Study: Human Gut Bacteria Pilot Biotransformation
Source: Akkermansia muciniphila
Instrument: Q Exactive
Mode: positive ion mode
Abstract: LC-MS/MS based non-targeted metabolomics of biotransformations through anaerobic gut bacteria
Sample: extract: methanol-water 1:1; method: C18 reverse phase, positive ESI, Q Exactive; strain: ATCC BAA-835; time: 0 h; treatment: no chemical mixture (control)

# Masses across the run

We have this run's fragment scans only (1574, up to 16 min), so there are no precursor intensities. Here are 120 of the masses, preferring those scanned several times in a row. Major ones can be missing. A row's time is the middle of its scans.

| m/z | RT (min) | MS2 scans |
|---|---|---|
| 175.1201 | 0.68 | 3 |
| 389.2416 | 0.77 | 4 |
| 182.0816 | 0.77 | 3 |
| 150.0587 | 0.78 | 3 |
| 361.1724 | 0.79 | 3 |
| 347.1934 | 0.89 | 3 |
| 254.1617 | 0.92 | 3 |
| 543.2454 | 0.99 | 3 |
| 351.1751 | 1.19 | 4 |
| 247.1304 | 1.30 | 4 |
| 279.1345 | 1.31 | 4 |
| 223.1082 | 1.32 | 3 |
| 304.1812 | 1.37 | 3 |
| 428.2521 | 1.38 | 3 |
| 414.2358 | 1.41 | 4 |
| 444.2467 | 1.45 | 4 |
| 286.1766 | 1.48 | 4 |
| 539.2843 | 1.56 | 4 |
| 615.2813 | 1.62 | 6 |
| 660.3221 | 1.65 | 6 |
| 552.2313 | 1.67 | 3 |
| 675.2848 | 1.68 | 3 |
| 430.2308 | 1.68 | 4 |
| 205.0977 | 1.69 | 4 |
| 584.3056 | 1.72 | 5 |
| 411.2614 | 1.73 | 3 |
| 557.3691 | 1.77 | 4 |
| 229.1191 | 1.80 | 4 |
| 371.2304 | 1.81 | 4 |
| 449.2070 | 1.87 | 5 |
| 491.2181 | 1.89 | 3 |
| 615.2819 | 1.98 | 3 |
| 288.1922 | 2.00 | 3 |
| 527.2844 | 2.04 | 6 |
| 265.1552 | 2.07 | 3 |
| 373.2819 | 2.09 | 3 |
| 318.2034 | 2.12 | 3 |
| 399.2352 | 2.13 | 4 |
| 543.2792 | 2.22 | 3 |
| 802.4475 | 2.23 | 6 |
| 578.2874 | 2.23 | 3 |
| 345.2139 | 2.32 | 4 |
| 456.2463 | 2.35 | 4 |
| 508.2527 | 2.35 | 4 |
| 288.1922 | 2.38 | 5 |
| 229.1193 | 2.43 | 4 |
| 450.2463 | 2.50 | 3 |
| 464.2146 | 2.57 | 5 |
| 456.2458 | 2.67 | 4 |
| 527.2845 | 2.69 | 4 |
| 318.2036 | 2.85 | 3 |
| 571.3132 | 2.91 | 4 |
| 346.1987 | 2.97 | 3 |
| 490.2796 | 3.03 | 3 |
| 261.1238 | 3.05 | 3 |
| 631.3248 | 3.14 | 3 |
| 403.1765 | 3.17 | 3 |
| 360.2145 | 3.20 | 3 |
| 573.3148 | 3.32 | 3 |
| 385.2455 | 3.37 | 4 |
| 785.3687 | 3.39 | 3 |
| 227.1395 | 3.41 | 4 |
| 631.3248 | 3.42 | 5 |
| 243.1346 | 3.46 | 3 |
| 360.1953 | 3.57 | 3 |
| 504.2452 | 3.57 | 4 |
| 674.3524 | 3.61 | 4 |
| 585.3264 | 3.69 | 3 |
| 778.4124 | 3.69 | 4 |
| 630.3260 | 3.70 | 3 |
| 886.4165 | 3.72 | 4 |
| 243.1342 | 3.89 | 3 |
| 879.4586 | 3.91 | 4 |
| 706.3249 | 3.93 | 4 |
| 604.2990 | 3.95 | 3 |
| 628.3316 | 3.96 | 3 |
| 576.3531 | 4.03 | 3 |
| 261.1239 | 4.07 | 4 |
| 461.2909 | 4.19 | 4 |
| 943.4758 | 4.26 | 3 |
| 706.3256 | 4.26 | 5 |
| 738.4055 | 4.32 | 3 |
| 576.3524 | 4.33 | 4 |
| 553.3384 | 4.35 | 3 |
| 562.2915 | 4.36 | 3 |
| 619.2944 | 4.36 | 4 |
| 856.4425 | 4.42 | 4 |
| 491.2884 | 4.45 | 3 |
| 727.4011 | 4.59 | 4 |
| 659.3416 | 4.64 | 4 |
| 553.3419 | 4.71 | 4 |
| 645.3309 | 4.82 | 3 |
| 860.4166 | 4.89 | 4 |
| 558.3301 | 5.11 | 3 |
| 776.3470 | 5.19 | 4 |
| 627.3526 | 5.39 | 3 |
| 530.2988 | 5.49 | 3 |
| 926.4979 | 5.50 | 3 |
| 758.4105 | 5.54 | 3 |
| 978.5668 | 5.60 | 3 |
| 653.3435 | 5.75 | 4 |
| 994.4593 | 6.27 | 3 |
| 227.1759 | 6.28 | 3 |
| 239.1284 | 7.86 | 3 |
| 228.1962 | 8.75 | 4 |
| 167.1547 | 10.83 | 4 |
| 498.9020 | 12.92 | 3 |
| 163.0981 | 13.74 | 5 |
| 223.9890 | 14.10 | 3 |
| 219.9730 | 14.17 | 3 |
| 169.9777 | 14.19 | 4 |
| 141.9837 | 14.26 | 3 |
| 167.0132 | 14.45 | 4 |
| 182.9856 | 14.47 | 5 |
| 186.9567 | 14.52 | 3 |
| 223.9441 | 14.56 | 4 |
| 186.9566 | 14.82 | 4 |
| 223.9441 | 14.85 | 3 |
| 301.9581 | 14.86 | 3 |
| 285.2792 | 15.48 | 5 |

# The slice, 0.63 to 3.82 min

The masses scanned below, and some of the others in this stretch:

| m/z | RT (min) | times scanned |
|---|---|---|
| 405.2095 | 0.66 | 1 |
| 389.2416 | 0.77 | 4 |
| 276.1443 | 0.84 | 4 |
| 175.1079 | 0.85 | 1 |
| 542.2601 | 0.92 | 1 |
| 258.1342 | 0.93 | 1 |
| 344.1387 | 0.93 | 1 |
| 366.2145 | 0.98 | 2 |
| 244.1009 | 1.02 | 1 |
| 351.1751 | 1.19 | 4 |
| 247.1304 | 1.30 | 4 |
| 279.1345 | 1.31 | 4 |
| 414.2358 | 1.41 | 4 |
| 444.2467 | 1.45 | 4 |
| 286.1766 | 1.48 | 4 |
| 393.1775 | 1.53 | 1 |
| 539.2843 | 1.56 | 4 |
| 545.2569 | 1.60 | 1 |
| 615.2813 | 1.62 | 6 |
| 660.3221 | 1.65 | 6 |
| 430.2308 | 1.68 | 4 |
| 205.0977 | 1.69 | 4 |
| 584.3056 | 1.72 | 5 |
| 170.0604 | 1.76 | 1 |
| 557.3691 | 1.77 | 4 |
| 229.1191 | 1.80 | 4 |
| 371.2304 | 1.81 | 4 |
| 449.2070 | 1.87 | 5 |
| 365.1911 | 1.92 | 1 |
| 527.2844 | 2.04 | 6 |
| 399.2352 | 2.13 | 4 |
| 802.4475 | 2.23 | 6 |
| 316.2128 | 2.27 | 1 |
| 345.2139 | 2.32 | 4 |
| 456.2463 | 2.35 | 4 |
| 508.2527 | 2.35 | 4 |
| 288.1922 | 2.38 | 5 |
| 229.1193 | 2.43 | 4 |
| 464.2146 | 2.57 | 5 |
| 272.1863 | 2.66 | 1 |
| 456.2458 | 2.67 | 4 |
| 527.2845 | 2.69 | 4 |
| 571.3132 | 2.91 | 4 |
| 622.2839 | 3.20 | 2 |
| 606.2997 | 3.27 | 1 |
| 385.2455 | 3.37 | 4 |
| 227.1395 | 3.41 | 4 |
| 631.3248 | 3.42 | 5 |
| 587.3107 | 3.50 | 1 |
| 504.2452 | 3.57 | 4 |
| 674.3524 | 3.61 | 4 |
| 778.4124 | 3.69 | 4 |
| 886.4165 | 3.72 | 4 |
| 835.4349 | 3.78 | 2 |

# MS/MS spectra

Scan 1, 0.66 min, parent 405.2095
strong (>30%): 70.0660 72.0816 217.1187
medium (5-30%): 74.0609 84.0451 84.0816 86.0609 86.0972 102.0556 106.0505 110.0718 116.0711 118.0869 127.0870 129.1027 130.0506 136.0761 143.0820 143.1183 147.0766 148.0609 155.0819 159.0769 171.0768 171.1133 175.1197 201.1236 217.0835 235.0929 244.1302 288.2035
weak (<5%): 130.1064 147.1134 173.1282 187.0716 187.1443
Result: Low-mass fragments fit 171.1133 C8H15N2O2+, 171.0768 C7H11N2O3+, 159.0769 C6H11N2O3+, 155.0819 C7H11N2O2+, 147.0766 C5H11N2O3+, 143.1183 C7H15N2O+, 143.0820 C6H11N2O2+, 136.0761 C8H10NO+, 130.0506 C5H8NO3+, 129.1027 C6H13N2O+, 127.0870 C6H11N2O+, 118.0869 C5H12NO2+, 116.0711 C5H10NO2+, 110.0718 C5H8N3+, 106.0505 C3H8NO3+, 102.0556 C4H8NO2+, 86.0972 C5H12N+, 86.0609 C4H8NO+, 84.0816 C5H10N+, 84.0451 C4H6NO+, 74.0609 C3H8NO+, 72.0816 C4H10N+, 70.0660 C4H8N+. No formula scored well. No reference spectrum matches.

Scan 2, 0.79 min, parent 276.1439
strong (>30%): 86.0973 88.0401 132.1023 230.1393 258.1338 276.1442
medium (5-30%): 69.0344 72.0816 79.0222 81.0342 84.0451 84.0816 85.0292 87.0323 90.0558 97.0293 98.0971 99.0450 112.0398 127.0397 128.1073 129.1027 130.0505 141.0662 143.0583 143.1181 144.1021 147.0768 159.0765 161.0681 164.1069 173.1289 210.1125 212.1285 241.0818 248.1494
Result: Ion formula probably C12H22NO6+. Confidence 0.80.
Annotated peaks: 69.0344: C4H5O+; 72.0816: C4H10N+; 81.0342: C5H5O+ (loss of C7H17NO5); 84.0451: C4H6NO+ (loss of C8H16O5); 84.0816: C5H10N+ (loss of C7H12O6); 85.0292: C4H5O2+ (loss of C8H17NO4); 86.0973: C5H12N+ (loss of C7H10O6); 88.0401: C3H6NO2+ (loss of C9H16O4); 90.0558: C3H8NO2+ (loss of C9H14O4); 97.0293: C5H5O2+ (loss of C7H17NO4); 98.0971: C6H12N+ (loss of C6H10O6); 99.0450: C5H7O2+ (loss of C7H15NO4); 112.0398: C5H6NO2+ (loss of C7H16O4); 127.0397: C6H7O3+ (loss of C6H15NO3); 128.1073: C7H14NO+ (loss of C5H8O5); 130.0505: C5H8NO3+ (loss of C7H14O3); 132.1023: C6H14NO2+ (loss of C6H8O4); 144.1021: C7H14NO2+ (loss of C5H8O4); 164.1069: C10H14NO+; 210.1125: C11H16NO3+; 212.1285: C11H18NO3+ (loss of CH2O2 + H2O); 230.1393: C11H20NO4+ (loss of CH2O2); 248.1494: C11H22NO5+ (loss of CO); 258.1338: C12H20NO5+ (loss of H2O); 276.1442: precursor

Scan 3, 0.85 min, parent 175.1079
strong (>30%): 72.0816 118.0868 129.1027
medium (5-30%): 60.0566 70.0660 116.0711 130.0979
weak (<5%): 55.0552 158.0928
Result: Putatively Gly-Val (C7H14N2O3, [M+H]+): CC(C)C(NC(=O)CN)C(=O)O. Belongs to Organic acids and derivatives / Carboxylic acids and derivatives.
Annotated peaks: 55.0552: C4H7+ (loss of C3H8N2O3); 70.0660: C4H8N+ (loss of C3H7NO3); 72.0816: C4H10N+ valine immonium; 116.0711: C5H10NO2+ (piece *NC(C(=O)O)C(C)C); 118.0868: C5H12NO2+ (piece *NC(C(=O)O)C(C)C); 129.1027: C6H13N2O+ (loss of CH2O2)

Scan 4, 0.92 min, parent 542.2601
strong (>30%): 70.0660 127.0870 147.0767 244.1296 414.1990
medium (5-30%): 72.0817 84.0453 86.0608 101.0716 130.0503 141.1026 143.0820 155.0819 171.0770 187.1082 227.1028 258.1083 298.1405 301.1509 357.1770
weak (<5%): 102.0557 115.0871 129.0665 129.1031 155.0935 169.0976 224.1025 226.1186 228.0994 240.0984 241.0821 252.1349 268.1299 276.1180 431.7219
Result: Ion formula probably C22H36N7O9+. Confidence 0.56.
Annotated peaks: 70.0660: C4H8N+; 72.0817: C4H10N+; 84.0453: C4H6NO+; 86.0608: C4H8NO+; 101.0716: C4H9N2O+; 127.0870: C6H11N2O+; 129.0665: C5H9N2O2+; 130.0503: C5H8NO3+; 141.1026: C7H13N2O+; 143.0820: C6H11N2O2+; 147.0767: C5H11N2O3+; 155.0819: C7H11N2O2+; 169.0976: C8H13N2O2+; 171.0770: C7H11N2O3+; 187.1082: C8H15N2O3+; 227.1028: C10H15N2O4+; 241.0821: C10H13N2O5+; 244.1296: C10H18N3O4+; 258.1083: C10H16N3O5+; 268.1299: C12H18N3O4+; 298.1405: C13H20N3O5+; 357.1770: C15H25N4O6+ (loss of C7H11N3O3); 414.1990: C17H28N5O7+ (loss of C5H8N2O2)

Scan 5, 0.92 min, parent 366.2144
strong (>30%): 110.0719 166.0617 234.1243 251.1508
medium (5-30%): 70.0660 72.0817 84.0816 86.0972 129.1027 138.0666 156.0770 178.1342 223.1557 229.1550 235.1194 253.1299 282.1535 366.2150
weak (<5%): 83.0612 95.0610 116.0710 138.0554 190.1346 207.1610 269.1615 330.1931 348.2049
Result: [M+H]+ of C17H27N5O4; a weak lead is CC(C)CC(N)C(=O)NC(Cc1cnc[nH]1)C(=O)N1CCCC1C(=O)O or something close to it. Confidence 0.53.
Annotated peaks: 70.0660: C4H8N+; 72.0817: C4H10N+; 84.0816: C5H10N+; 86.0972: C5H12N+; 110.0719: C5H8N3+; 116.0710: C5H10NO2+; 129.1027: C6H13N2O+; 138.0666: C6H8N3O+; 156.0770: C6H10N3O2+; 166.0617: C7H8N3O2+; 178.1342: C10H16N3+ (loss of C7H12N2O4); 190.1346: C11H16N3+ (loss of C6H12N2O4); 223.1557: C11H19N4O+ (loss of C6H9NO3); 229.1550: C11H21N2O3+ (loss of C6H7N3O); 234.1243: C12H16N3O2+ (loss of C5H12N2O2); 235.1194: C11H15N4O2+ (loss of C6H13NO2); 251.1508: C12H19N4O2+ (loss of C5H9NO2); 253.1299: C11H17N4O3+ (loss of C6H11NO); 348.2049: C17H26N5O3+ (loss of H2O); 366.2150: precursor
Ranked candidates for C17H27N5O4 [M+H]+: CC(C)CC(N)C(=O)NC(Cc1cnc[nH]1)C(=O)N1CCCC1C(=O)O: 0.39; CCC(C)C(N)C(=O)NC(Cc1cnc[nH]1)C(=O)N1CCCC1C(=O)O: 0.17; not listed: 0.44

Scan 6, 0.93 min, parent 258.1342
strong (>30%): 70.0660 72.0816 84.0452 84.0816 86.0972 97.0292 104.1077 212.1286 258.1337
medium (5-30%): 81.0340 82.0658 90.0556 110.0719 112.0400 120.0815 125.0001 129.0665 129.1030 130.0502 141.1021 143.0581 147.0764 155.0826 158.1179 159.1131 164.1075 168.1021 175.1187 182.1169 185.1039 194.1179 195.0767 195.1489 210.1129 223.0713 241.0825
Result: Ion formula probably C12H20NO5+. Confidence 0.77. Likely class: Carboxylic acids and derivatives.
Annotated peaks: 70.0660: C4H8N+ (loss of C8H12O5); 72.0816: C4H10N+ (loss of C8H10O5); 81.0340: C5H5O+ (loss of C7H15NO4); 82.0658: C5H8N+ (loss of C7H12O5); 84.0452: C4H6NO+ (loss of C8H14O4); 84.0816: C5H10N+ (loss of C7H10O5); 86.0972: C5H12N+ (loss of C7H8O5); 90.0556: C3H8NO2+ (loss of C9H12O3); 97.0292: C5H5O2+ (loss of C7H15NO3); 104.1077: C5H14NO+ (loss of C7H6O4); 112.0400: C5H6NO2+ (loss of C7H14O3); 120.0815: C8H10N+ (loss of C4H10O5); 130.0502: C5H8NO3+ (loss of C7H12O2); 158.1179: C8H16NO2+ (loss of C4H4O3); 164.1075: C10H14NO+ (loss of C2H6O4); 168.1021: C9H14NO2+ (loss of C3H6O3); 194.1179: C11H16NO2+ (loss of CH2O2 + H2O); 210.1129: C11H16NO3+ (loss of CH4O2); 212.1286: C11H18NO3+ (loss of CH2O2); 258.1337: precursor

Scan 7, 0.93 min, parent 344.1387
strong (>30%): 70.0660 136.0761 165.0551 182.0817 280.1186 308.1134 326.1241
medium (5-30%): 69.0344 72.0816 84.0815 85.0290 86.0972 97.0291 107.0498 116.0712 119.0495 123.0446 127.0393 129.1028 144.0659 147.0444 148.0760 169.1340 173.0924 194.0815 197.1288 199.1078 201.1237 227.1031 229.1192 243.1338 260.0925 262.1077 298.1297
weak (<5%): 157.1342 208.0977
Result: Low-mass fragments fit 173.0924 C7H13N2O3+, 169.1340 C9H17N2O+, 144.0659 C6H10NO3+, 136.0761 C8H10NO+, 129.1028 C6H13N2O+, 127.0393 C6H7O3+, 123.0446 C7H7O2+, 116.0712 C5H10NO2+, 107.0498 C7H7O+, 97.0291 C5H5O2+, 86.0972 C5H12N+, 85.0290 C4H5O2+, 84.0815 C5H10N+, 72.0816 C4H10N+, 70.0660 C4H8N+, 69.0344 C4H5O+. No formula scored well. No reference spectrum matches.

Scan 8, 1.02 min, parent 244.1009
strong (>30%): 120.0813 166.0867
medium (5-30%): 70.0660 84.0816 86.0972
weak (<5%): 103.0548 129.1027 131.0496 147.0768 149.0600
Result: Best formula C11H17NO3S as [M+H]+; not identified further.
Annotated peaks: 70.0660: C4H8N+ (loss of C7H10O3S); 84.0816: C5H10N+ (loss of C6H8O3S); 86.0972: C5H12N+ (loss of C6H6O3S); 120.0813: C8H10N+ (loss of C3H8O3S); 166.0867: C9H12NO2+ (loss of C2H6OS)

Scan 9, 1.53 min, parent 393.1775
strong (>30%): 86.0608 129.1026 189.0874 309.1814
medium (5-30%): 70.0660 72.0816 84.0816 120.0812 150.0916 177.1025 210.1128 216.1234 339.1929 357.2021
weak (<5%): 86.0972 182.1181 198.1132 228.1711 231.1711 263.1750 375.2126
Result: C18H25N4O6+; most likely C18H24N4O6 as [M+H]+. No structure assigned. Confidence 0.97. Likely class: Carboxylic acids and derivatives.
Annotated peaks: 70.0660: C4H8N+; 72.0816: C4H10N+; 84.0816: C5H10N+; 86.0608: C4H8NO+; 86.0972: C5H12N+; 120.0812: C8H10N+; 129.1026: C6H13N2O+; 150.0916: C9H12NO+; 177.1025: C10H13N2O+; 189.0874: C7H13N2O4+; 210.1128: C11H16NO3+ (loss of C7H9N3O3); 216.1234: C10H18NO4+ (loss of C8H7N3O2); 309.1814: C16H25N2O4+ (loss of C2N2O2)
Ranked candidates for C18H24N4O6 [M+H]+: NCC(=O)NC(Cc1ccccc1)C(=O)N1CC(O)CC1C(=O)NCC(=O)O (in silico): 0.22; not listed: 0.78

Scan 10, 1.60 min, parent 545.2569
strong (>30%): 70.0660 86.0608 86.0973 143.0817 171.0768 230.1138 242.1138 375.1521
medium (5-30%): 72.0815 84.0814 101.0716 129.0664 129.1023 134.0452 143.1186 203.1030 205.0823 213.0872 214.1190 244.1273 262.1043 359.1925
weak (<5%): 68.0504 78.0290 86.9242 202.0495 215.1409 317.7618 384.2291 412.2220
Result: C22H37N6O10+; most likely C22H36N6O10 as [M+H]+. No structure assigned. Confidence 0.97. Likely class: Carboxylic acids and derivatives.
Annotated peaks: 68.0504: C4H6N+; 70.0660: C4H8N+; 72.0815: C4H10N+; 84.0814: C5H10N+; 86.0608: C4H8NO+; 86.0973: C5H12N+; 101.0716: C4H9N2O+; 129.0664: C5H9N2O2+; 129.1023: C6H13N2O+; 134.0452: C4H8NO4+; 143.0817: C6H11N2O2+; 143.1186: C7H15N2O+; 171.0768: C7H11N2O3+; 203.1030: C8H15N2O4+; 205.0823: C7H13N2O5+; 213.0872: C9H13N2O4+; 214.1190: C9H16N3O3+; 230.1138: C9H16N3O4+; 242.1138: C10H16N3O4+; 262.1043: C9H16N3O6+; 375.1521: C14H23N4O8+ (loss of C8H14N2O2)

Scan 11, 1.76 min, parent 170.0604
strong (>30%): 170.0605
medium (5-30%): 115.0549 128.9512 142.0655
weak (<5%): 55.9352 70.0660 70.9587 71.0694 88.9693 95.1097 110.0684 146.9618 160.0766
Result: Ion formula C11H8NO+; adduct and structure open. Possibly formed in the source. Confidence 1.00.
Annotated peaks: 115.0549: C9H7+ (loss of C2HNO); 142.0655: C10H8N+ (loss of CO); 170.0605: precursor

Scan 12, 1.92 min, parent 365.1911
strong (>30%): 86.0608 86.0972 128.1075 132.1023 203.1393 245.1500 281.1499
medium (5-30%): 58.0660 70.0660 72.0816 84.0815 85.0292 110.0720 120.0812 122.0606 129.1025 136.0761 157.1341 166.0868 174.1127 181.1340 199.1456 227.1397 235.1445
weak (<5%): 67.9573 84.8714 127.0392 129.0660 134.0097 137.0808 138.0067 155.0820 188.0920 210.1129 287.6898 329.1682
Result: C15H29N2O8+; most likely C15H28N2O8 as [M+H]+. No structure assigned. Confidence 0.95. Likely class: Carboxylic acids and derivatives.
Annotated peaks: 58.0660: C3H8N+; 70.0660: C4H8N+; 72.0816: C4H10N+; 84.0815: C5H10N+; 85.0292: C4H5O2+; 86.0608: C4H8NO+; 86.0972: C5H12N+; 120.0812: C8H10N+; 122.0606: C7H8NO+; 127.0392: C6H7O3+; 128.1075: C7H14NO+; 129.1025: C6H13N2O+; 132.1023: C6H14NO2+; 136.0761: C8H10NO+; 155.0820: C7H11N2O2+; 157.1341: C8H17N2O+; 166.0868: C9H12NO2+; 174.1127: C8H16NO3+ (loss of C7H13NO5); 181.1340: C10H17N2O+ (loss of C5H12O7); 199.1456: C10H19N2O2+ (loss of C5H10O6); 203.1393: C9H19N2O3+ (loss of C6H10O5); 227.1397: C11H19N2O3+ (loss of C4H10O5); 235.1445: C13H19N2O2+; 245.1500: C11H21N2O4+ (loss of C4H8O4); 281.1499: C14H21N2O4+

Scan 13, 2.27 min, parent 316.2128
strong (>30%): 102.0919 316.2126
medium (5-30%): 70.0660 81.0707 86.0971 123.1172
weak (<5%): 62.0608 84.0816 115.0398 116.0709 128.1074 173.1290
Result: C16H30NO5+; most likely C16H29NO5 as [M+H]+. No structure assigned. Confidence 0.97. Likely class: Fatty Acyls.
Annotated peaks: 62.0608: C2H8NO+; 70.0660: C4H8N+; 81.0707: C6H9+; 86.0971: C5H12N+; 102.0919: C5H12NO+; 115.0398: C5H7O3+; 123.1172: C9H15+ (loss of C7H15NO5); 316.2126: precursor
Ranked candidates for C16H29NO5 [M+H]+: COC(=O)CCC(=O)OCCN1C(C)(C)CC(O)CC1(C)C: 0.10; CC1(C)CC(OC(=O)CCCC(=O)O)CC(C)(C)N1CCO (in silico): 0.04; COC(=O)CCC(=O)OC1CC(C)(C)N(CCO)C(C)(C)C1 (in silico): 0.04; not listed: 0.82

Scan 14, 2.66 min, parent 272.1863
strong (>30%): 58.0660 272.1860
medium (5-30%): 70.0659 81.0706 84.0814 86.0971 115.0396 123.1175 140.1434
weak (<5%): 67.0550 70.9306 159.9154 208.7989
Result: C14H26NO4+; most likely C14H25NO4 as [M+H]+. No structure assigned. Confidence 0.97. Likely class: Fatty Acyls.
Annotated peaks: 58.0660: C3H8N+; 70.0659: C4H8N+; 81.0706: C6H9+ (loss of C8H17NO4); 84.0814: C5H10N+ (loss of C9H16O4); 86.0971: C5H12N+ (loss of C9H14O4); 115.0396: C5H7O3+ (loss of C9H19NO); 123.1175: C9H15+ (loss of C5H11NO4); 140.1434: C9H18N+ (loss of C5H8O4); 272.1860: precursor
Ranked candidates for C14H25NO4 [M+H]+: COC(=O)CCC(=O)OC1CC(C)(C)NC(C)(C)C1: 0.25; CC1(C)CC(OC(=O)CCCC(=O)O)CC(C)(C)N1: 0.23; CC(CC(=O)OC1CC(C)(C)NC(C)(C)C1)C(=O)O: 0.04; not listed: 0.48

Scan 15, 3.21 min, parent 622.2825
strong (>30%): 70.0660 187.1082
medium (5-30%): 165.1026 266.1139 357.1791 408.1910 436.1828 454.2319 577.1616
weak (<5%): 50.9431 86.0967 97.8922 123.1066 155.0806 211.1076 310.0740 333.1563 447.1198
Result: C27H40N7O10+; most likely C27H39N7O10 as [M+H]+. No structure assigned. Confidence 0.90. Likely class: Polypeptides.
Annotated peaks: 70.0660: C4H8N+; 86.0967: C5H12N+; 165.1026: C9H13N2O+; 187.1082: C8H15N2O3+; 211.1076: C10H15N2O3+; 266.1139: C12H16N3O4+; 436.1828: C19H26N5O7+ (loss of C8H14N2O3); 454.2319: C20H32N5O7+ (loss of C7H8N2O3)
Ranked candidates for C27H39N7O10 [M+H]+: CC(NC(=O)C1CCCN1C(=O)CNC(=O)C1CC(O)CN1C(=O)C1CCCN1C(=O)CNC(=O)C1CCC(=O)N1)C(=O)O (in silico): 0.18; not listed: 0.82

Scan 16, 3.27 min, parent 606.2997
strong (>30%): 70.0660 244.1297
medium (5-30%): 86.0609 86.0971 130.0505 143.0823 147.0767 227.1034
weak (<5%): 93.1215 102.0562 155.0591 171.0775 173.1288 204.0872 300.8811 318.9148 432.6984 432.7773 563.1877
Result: C25H44N5O12+; most likely C25H43N5O12 as [M+H]+. No structure assigned. Confidence 0.81.
Annotated peaks: 70.0660: C4H8N+; 86.0609: C4H8NO+; 86.0971: C5H12N+; 130.0505: C5H8NO3+; 143.0823: C6H11N2O2+; 147.0767: C5H11N2O3+; 173.1288: C8H17N2O2+; 227.1034: C10H15N2O4+; 244.1297: C10H18N3O4+

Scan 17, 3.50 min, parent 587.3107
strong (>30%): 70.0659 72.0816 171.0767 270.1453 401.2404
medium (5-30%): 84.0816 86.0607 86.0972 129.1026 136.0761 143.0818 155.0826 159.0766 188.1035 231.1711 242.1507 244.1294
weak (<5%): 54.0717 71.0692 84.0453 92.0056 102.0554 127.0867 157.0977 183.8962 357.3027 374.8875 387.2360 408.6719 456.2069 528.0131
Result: Low-mass fragments fit 171.0767 C7H11N2O3+, 159.0766 C6H11N2O3+, 143.0818 C6H11N2O2+, 136.0761 C8H10NO+, 129.1026 C6H13N2O+, 86.0972 C5H12N+, 86.0607 C4H8NO+, 84.0816 C5H10N+, 72.0816 C4H10N+, 70.0659 C4H8N+. No formula scored well. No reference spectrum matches.

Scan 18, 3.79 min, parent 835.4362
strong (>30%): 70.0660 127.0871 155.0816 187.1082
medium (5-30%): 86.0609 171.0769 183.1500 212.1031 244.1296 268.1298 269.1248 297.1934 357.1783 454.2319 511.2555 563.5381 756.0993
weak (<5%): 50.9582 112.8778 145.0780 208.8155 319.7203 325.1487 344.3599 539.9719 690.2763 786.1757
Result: C37H59N10O12+; most likely C37H58N10O12 as [M+H]+. No structure assigned. Confidence 0.73.
Annotated peaks: 70.0660: C4H8N+; 86.0609: C4H8NO+; 127.0871: C6H11N2O+; 155.0816: C7H11N2O2+; 171.0769: C7H11N2O3+; 183.1500: C10H19N2O+; 187.1082: C8H15N2O3+; 212.1031: C9H14N3O3+; 244.1296: C10H18N3O4+; 268.1298: C12H18N3O4+; 297.1934: C14H25N4O3+; 690.2763: C30H40N7O12+ (loss of C7H19N3)

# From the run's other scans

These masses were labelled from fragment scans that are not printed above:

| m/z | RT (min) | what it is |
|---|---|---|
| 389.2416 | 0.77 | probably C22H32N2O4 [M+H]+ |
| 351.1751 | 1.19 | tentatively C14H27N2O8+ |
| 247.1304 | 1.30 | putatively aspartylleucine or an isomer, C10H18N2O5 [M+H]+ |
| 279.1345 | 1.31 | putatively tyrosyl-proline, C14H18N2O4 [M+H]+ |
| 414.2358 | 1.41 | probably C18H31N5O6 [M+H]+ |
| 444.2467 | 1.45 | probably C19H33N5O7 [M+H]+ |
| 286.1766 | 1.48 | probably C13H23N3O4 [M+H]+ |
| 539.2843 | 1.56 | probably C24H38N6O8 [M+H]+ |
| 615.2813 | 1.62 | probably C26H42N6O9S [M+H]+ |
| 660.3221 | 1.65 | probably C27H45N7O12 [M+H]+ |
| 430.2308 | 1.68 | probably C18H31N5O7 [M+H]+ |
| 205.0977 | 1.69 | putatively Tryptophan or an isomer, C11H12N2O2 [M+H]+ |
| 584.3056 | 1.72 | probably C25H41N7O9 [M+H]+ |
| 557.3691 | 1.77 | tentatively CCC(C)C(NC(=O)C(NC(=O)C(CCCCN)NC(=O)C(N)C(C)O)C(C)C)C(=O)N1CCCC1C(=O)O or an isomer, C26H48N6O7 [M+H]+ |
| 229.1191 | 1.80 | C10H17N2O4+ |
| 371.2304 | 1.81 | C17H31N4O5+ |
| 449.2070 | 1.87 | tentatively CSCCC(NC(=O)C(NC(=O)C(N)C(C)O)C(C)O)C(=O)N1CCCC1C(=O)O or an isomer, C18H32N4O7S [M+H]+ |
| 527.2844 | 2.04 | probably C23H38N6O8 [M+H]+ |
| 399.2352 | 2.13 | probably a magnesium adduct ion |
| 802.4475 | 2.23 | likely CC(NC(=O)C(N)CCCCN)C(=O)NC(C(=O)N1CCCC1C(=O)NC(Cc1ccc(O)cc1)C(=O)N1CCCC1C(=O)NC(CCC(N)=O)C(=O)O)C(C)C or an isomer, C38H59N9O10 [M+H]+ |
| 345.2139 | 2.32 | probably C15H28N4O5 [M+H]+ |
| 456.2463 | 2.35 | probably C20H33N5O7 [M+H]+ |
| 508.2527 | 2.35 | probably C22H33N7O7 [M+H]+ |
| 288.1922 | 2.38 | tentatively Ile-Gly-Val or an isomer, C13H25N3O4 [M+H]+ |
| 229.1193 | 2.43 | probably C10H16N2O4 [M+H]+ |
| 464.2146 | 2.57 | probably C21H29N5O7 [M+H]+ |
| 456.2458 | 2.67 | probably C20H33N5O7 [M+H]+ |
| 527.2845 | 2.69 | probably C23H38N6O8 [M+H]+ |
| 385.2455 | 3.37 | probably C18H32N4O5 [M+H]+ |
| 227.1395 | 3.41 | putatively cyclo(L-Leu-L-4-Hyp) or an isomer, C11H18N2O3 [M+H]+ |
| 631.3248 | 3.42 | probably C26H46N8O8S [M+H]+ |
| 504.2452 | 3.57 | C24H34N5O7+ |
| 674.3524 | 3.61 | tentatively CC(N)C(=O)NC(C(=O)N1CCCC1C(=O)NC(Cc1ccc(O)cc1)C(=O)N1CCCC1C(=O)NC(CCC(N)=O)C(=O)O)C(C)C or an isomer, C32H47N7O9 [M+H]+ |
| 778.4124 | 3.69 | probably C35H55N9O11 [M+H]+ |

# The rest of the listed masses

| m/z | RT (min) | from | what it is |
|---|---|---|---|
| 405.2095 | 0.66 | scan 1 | not assigned |
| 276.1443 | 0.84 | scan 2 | tentatively C12H22NO6+ |
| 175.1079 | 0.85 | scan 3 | putatively Gly-Val, C7H14N2O3 [M+H]+ |
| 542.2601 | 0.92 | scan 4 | tentatively C22H36N7O9+ |
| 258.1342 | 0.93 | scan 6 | tentatively C12H20NO5+ |
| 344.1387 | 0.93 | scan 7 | not assigned |
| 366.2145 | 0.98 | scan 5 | tentatively CC(C)CC(N)C(=O)NC(Cc1cnc[nH]1)C(=O)N1CCCC1C(=O)O or an isomer, C17H27N5O4 [M+H]+ |
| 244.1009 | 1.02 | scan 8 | probably C11H17NO3S [M+H]+ |
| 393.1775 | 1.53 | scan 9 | probably C18H24N4O6 [M+H]+ |
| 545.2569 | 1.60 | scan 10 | probably C22H36N6O10 [M+H]+ |
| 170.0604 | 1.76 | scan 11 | C11H8NO+ |
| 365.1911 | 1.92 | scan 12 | probably C15H28N2O8 [M+H]+ |
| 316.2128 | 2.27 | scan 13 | probably C16H29NO5 [M+H]+ |
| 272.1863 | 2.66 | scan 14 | probably C14H25NO4 [M+H]+ |
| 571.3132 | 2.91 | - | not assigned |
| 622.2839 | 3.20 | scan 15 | probably C27H39N7O10 [M+H]+ |
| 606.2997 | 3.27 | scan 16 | probably C25H43N5O12 [M+H]+ |
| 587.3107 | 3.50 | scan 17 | not assigned |
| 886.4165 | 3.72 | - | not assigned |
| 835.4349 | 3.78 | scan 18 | probably C37H58N10O12 [M+H]+ |